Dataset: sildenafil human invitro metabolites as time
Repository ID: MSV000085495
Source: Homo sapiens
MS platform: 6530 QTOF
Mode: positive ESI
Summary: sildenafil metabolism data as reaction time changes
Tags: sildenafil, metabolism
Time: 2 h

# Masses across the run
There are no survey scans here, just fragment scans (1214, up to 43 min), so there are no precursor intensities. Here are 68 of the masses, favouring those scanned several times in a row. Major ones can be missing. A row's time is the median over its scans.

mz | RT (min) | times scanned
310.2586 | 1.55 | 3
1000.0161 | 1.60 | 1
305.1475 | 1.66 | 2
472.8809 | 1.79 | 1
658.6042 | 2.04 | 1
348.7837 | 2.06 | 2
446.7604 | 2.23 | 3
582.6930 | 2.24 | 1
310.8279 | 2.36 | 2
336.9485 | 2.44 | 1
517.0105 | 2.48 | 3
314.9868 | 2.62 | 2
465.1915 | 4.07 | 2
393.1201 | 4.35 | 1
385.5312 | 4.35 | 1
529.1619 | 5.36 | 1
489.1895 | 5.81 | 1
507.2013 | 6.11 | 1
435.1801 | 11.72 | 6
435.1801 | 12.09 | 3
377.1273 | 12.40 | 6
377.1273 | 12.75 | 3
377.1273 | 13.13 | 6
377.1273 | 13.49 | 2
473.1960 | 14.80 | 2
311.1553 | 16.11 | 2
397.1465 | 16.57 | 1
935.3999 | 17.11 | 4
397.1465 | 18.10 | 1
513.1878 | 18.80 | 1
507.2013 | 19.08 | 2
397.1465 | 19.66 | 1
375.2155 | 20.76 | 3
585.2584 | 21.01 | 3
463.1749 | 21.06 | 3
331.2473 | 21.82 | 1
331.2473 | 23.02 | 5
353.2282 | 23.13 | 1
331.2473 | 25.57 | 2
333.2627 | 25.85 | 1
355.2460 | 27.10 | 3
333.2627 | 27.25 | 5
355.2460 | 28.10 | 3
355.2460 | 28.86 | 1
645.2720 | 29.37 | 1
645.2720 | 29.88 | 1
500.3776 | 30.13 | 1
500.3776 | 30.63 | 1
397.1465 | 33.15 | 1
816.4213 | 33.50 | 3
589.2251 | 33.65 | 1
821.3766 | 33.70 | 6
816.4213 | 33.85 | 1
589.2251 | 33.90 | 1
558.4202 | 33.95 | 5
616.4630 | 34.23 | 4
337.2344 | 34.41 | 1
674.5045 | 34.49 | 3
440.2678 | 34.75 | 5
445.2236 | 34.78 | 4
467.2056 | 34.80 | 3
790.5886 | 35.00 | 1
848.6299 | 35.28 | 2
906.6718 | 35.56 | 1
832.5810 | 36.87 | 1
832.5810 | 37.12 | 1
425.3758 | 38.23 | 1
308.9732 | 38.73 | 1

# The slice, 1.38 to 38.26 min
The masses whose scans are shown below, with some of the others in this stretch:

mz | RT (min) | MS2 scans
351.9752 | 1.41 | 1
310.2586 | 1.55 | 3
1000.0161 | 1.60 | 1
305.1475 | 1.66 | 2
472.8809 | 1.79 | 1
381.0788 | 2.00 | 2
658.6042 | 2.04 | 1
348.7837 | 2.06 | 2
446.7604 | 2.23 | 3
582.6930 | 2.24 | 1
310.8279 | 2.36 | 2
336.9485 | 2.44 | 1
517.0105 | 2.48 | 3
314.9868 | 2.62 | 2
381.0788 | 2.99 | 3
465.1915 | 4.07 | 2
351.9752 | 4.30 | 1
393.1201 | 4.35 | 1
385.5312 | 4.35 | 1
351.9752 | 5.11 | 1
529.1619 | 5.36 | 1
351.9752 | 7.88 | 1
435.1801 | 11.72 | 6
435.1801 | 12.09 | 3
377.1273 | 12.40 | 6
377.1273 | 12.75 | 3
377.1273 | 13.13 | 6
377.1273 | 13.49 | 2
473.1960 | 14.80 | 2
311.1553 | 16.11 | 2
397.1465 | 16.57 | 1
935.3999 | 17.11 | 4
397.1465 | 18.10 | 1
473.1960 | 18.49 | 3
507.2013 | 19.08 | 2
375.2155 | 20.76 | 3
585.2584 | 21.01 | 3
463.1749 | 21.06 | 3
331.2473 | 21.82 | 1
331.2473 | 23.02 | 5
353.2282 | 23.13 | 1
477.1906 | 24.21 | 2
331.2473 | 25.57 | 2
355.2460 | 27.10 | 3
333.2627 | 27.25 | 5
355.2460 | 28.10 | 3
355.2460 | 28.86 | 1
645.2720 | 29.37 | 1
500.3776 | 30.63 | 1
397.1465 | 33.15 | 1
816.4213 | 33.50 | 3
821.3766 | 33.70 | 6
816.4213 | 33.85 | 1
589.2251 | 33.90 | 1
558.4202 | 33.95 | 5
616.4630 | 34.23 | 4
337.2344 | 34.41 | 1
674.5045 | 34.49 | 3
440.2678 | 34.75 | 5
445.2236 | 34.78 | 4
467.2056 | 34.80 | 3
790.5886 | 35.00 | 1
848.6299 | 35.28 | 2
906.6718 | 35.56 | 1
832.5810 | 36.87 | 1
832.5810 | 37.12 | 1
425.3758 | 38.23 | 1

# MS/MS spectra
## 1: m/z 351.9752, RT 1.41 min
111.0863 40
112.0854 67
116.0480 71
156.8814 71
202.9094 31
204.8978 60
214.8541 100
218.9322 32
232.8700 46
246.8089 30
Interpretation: Reads as inorganic or metal-containing ion. A better scan would help confirm this. Confidence 0.74.

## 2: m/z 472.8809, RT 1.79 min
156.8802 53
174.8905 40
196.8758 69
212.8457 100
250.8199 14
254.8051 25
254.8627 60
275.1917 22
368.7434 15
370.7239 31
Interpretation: Reads as inorganic or metal-containing ion. Confidence 0.65.

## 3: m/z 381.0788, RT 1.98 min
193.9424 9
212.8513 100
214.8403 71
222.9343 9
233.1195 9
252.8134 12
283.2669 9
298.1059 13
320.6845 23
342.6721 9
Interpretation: Reads as inorganic or metal-containing ion. Confidence 0.65.

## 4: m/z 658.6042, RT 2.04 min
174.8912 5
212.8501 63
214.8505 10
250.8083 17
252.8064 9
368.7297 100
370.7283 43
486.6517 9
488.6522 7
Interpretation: Reads as inorganic or metal-containing ion. Confidence 0.80.

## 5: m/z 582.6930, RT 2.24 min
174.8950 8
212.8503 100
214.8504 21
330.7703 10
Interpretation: Reads as inorganic or metal-containing ion. Confidence 0.80.

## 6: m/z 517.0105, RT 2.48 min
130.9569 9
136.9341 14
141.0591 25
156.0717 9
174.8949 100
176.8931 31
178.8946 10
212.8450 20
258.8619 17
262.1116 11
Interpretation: Reads as inorganic or metal-containing ion. A better scan would help confirm this. Confidence 0.76.

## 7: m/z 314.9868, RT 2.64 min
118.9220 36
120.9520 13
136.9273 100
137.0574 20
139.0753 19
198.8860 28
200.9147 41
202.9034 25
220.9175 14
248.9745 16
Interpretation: Reads as inorganic or metal-containing ion. Confidence 0.65.

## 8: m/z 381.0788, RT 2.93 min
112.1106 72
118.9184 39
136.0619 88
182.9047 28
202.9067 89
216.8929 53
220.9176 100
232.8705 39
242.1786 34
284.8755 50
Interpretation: Reads as inorganic or metal-containing ion. Confidence 0.65.

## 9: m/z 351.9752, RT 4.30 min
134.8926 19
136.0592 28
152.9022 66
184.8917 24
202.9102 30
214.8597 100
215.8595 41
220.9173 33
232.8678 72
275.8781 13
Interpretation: Reads as inorganic or metal-containing ion. Confidence 0.80.

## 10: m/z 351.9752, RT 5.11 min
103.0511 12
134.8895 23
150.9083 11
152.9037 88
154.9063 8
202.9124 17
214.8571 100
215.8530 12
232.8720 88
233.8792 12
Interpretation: Reads as inorganic or metal-containing ion. Confidence 0.80.

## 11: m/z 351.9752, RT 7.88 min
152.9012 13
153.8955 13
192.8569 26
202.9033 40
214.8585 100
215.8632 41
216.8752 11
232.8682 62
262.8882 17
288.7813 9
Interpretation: Reads as inorganic or metal-containing ion. Confidence 0.65.

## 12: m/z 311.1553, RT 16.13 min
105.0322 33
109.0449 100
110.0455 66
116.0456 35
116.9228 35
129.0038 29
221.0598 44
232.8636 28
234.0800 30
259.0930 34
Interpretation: Tentatively N-desmethyl-citalopram, CNCCCC1(c2ccc(F)cc2)OCc2cc(C#N)ccc21 (C19H19FN2O, [M+H]+). Much of the strong signal is not assigned to this ion.

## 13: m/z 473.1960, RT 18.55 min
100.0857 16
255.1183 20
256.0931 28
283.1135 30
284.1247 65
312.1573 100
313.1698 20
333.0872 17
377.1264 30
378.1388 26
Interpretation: Tentative composition C22H29N6O4S+.

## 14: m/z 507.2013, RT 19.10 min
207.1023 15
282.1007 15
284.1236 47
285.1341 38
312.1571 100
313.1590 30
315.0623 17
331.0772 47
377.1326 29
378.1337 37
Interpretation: C22H31N6O6S+; most likely C22H30N6O6S as [M+H]+. No structure assigned. Confidence 0.74.
Annotated peaks: 377.1326 C16H19N5O6+•; 331.0772 C19H13N3OS+•; 315.0623 C10H13N5O5S+•; 284.1236 C12H18N3O5+; 282.1007 C10H20NO6S+
Ranked candidates for C22H30N6O6S [M+H]+: 0.11 CCCc1nc(C)c2c(=O)[nH]c(-c3cc(S(=O)(=O)NCCNC(=O)C(C)O)ccc3OCC)nn12 (in silico); 0.05 CCCc1nc(C)c2c(=O)[nH]c(-c3cc(S(=O)(=O)N(C)CC(=O)N(C)OC)ccc3OCC)nn12; 0.84 not listed

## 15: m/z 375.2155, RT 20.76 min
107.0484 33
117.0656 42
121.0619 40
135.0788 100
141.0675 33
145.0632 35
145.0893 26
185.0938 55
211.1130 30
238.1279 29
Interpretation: Ion formula C22H31O5+; adduct and structure open. Much of the strong signal is not assigned to this ion.

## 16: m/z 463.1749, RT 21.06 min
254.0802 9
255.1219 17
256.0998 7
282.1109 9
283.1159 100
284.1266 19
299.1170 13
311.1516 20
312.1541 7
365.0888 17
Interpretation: Tentative composition C20H27N6O5S+. A better scan would help confirm this. Confidence 0.67.
Annotated peaks: 299.1170 C12H19N4O3S+; 256.0998 C12H18NO3S+; 255.1219 C13H19O5+
Ranked candidates for C20H26N6O5S [M+H]+: 0.13 CCCc1nc(C)c2c(=O)[nH]c(-c3cc(S(=O)(=O)NCCNC=O)ccc3OCC)nn12 (in silico); 0.87 not listed

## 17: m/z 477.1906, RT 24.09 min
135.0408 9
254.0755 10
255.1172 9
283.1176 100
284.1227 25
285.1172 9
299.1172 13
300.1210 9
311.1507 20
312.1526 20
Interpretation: Tentative composition C21H29N6O5S+. Confidence 0.57.
Annotated peaks: 312.1526 C18H22N3S+; 311.1507 C17H19N4O2+; 285.1172 C15H17N4S+; 283.1176 C7H19N6O4S+; 254.0755 C14H12N3S+

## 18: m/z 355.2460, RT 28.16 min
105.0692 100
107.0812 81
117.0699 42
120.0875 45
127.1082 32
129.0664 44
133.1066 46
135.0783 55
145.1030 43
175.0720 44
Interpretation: Ion formula C20H35O5+; adduct and structure open. A better scan would help confirm this. Much of the strong signal is not assigned to this ion.

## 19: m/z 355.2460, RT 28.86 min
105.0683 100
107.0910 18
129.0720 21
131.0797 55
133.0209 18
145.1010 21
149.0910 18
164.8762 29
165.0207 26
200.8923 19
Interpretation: Ion formula C20H35O5+; adduct and structure open. A better scan would help confirm this. Much of the strong signal is not assigned to this ion.

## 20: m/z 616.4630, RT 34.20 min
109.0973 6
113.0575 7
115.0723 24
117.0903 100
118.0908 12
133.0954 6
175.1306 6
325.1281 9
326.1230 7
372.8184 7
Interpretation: Tentative composition C30H66NO11+. Confidence 0.54.
Annotated peaks: 117.0903 C6H13O2+
Ranked candidates for C30H62O11 [M+NH4]+: 0.31 PPG (10), CC(O)COC(C)COC(C)COC(C)COC(C)COC(C)COC(C)COC(C)COC(C)COC(C)CO; 0.69 not listed

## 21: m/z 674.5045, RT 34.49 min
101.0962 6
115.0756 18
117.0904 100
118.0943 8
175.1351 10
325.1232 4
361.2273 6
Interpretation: Tentatively PPG (11), CC(O)COC(C)COC(C)COC(C)COC(C)COC(C)COC(C)COC(C)COC(C)COC(C)COC(C)CO (C33H68O12, [M+NH4]+). Confidence 0.62. Likely class: Organooxygen compounds. A better scan would help confirm this.
Annotated peaks: 117.0904 C6H13O2+; 115.0756 C6H11O2+; 101.0962 C6H13O+
Ranked candidates for C33H68O12 [M+NH4]+: 0.62 PPG (11), CC(O)COC(C)COC(C)COC(C)COC(C)COC(C)COC(C)COC(C)COC(C)COC(C)COC(C)CO; 0.38 not listed

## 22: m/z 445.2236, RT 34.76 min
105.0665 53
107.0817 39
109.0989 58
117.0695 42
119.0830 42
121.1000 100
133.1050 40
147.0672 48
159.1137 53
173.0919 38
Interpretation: Tentative composition C25H33O7+. A better scan would help confirm this. Much of the strong signal is not assigned to this ion.

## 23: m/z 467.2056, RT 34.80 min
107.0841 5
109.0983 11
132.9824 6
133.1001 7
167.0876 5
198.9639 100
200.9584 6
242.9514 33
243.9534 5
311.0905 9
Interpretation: Tentative composition C25H32NaO7+. This ion alone may not settle the call. Much of the strong signal is not assigned to this ion.

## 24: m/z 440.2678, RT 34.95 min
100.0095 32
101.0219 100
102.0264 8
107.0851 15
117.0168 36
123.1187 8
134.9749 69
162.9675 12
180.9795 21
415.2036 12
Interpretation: Tentative composition C20H42NO7S+.

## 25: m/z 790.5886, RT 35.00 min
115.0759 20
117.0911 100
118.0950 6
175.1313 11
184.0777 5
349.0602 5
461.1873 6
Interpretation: Tentatively CC(O)COC(C)COC(C)COC(C)COC(C)COC(C)COC(C)COC(C)COC(C)COC(C)COC(C)COC(C)COC(C)CO (C39H80O14, [M+NH4]+). Confidence 0.70. Likely class: Organooxygen compounds.
Annotated peaks: 117.0911 C6H13O2+; 115.0759 C6H11O2+
Ranked candidates for C39H80O14 [M+NH4]+: 0.70 CC(O)COC(C)COC(C)COC(C)COC(C)COC(C)COC(C)COC(C)COC(C)COC(C)COC(C)COC(C)COC(C)CO; 0.30 not listed

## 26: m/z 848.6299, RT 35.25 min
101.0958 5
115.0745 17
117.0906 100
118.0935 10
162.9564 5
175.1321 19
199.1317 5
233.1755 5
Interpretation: Likely CC(O)COC(C)COC(C)COC(C)COC(C)COC(C)COC(C)COC(C)COC(C)COC(C)COC(C)COC(C)COC(C)COC(C)CO (C42H86O15, [M+NH4]+). Confidence 0.75. Likely class: Organooxygen compounds.
Annotated peaks: 233.1755 C12H25O4+; 175.1321 C9H19O3+; 117.0906 C6H13O2+; 115.0745 C6H11O2+; 101.0958 C6H13O+
Ranked candidates for C42H86O15 [M+NH4]+: 0.75 CC(O)COC(C)COC(C)COC(C)COC(C)COC(C)COC(C)COC(C)COC(C)COC(C)COC(C)COC(C)COC(C)COC(C)CO; 0.25 not listed

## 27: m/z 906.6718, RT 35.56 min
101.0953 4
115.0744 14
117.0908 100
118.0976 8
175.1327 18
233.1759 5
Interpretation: Likely CC(O)COC(C)COC(C)COC(C)COC(C)COC(C)COC(C)COC(C)COC(C)COC(C)COC(C)COC(C)COC(C)COC(C)COC(C)CO (C45H92O16, [M+NH4]+). Confidence 0.75. Likely class: Organooxygen compounds.
Annotated peaks: 175.1327 C9H19O3+; 117.0908 C6H13O2+; 115.0744 C6H11O2+; 101.0953 C6H13O+
Ranked candidates for C45H92O16 [M+NH4]+: 0.75 CC(O)COC(C)COC(C)COC(C)COC(C)COC(C)COC(C)COC(C)COC(C)COC(C)COC(C)COC(C)COC(C)COC(C)COC(C)CO; 0.25 not listed

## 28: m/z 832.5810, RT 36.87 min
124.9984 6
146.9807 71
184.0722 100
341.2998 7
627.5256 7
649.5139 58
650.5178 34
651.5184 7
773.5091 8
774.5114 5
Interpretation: Tentative composition C46H84NNaO8P+. Confidence 0.61. Likely class: Glycerophospholipids.
Annotated peaks: 773.5091 C43H75NaO8P+ (loss of C3H9N)

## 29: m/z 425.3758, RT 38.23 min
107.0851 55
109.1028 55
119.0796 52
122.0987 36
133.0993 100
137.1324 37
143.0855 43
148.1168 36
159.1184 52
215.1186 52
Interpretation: Tentative composition C30H49O+. A better scan would help confirm this. Much of the strong signal is not assigned to this ion.

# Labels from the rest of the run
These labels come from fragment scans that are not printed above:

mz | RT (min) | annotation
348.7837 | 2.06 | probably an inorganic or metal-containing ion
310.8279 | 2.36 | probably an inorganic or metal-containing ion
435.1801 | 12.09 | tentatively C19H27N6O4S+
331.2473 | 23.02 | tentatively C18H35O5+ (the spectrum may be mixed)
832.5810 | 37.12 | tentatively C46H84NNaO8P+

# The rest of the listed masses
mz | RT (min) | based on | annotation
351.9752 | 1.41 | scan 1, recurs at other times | probably an inorganic or metal-containing ion (perhaps background, or a peak's tail)
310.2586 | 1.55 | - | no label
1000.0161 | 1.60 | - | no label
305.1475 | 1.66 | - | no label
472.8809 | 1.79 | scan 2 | probably an inorganic or metal-containing ion
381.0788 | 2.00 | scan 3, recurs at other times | probably an inorganic or metal-containing ion (perhaps background, or a peak's tail)
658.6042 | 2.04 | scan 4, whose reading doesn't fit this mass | no label
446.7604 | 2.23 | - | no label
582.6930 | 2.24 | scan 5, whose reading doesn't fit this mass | no label
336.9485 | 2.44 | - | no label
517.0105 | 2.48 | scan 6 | probably an inorganic or metal-containing ion
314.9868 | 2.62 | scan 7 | probably an inorganic or metal-containing ion
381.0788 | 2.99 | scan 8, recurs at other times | probably an inorganic or metal-containing ion (perhaps background, or a peak's tail)
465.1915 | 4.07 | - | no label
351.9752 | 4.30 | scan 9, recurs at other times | probably an inorganic or metal-containing ion (perhaps background, or a peak's tail)
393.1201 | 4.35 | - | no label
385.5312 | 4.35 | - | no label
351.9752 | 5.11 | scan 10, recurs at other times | probably an inorganic or metal-containing ion (perhaps background, or a peak's tail)
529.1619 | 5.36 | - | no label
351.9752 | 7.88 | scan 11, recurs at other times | probably an inorganic or metal-containing ion (perhaps background, or a peak's tail)
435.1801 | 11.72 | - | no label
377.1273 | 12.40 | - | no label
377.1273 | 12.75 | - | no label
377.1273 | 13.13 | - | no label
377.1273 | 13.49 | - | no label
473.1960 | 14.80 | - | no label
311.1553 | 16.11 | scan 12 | tentatively N-desmethyl-citalopram, C19H19FN2O [M+H]+ (the spectrum may be mixed)
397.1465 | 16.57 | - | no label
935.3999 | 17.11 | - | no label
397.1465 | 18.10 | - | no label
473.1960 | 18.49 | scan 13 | tentatively C22H29N6O4S+
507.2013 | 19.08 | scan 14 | probably C22H30N6O6S [M+H]+
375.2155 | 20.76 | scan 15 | probably C22H31O5+ (the spectrum may be mixed)
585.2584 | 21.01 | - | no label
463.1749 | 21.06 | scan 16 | tentatively C20H27N6O5S+
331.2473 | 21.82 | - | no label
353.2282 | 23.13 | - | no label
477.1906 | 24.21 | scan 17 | tentatively C21H29N6O5S+
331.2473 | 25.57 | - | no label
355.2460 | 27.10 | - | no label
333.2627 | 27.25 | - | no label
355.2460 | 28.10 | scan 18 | probably C20H35O5+ (the spectrum may be mixed)
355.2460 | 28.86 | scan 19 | probably C20H35O5+ (the spectrum may be mixed)
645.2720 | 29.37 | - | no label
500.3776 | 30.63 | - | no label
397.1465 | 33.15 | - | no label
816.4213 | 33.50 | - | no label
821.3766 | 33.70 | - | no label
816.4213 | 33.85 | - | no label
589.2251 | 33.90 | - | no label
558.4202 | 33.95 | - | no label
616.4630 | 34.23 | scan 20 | tentatively C30H66NO11+
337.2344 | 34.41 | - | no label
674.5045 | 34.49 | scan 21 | tentatively PPG (11), C33H68O12 [M+NH4]+, usually a lab contaminant
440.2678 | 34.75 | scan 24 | tentatively C20H42NO7S+
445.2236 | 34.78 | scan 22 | tentatively C25H33O7+ (the spectrum may be mixed)
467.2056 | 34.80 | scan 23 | tentatively C25H32NaO7+ (the spectrum may be mixed)
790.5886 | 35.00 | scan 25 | tentatively CC(O)COC(C)COC(C)COC(C)COC(C)COC(C)COC(C)COC(C)COC(C)COC(C)COC(C)COC(C)COC(C)CO, C39H80O14 [M+NH4]+, usually a lab contaminant
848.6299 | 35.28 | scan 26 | likely CC(O)COC(C)COC(C)COC(C)COC(C)COC(C)COC(C)COC(C)COC(C)COC(C)COC(C)COC(C)COC(C)COC(C)CO, C42H86O15 [M+NH4]+, usually a lab contaminant
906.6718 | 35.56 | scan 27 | likely CC(O)COC(C)COC(C)COC(C)COC(C)COC(C)COC(C)COC(C)COC(C)COC(C)COC(C)COC(C)COC(C)COC(C)COC(C)CO, C45H92O16 [M+NH4]+, usually a lab contaminant
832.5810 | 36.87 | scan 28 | tentatively C46H84NNaO8P+
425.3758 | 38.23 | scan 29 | tentatively C30H49O+ (the spectrum may be mixed)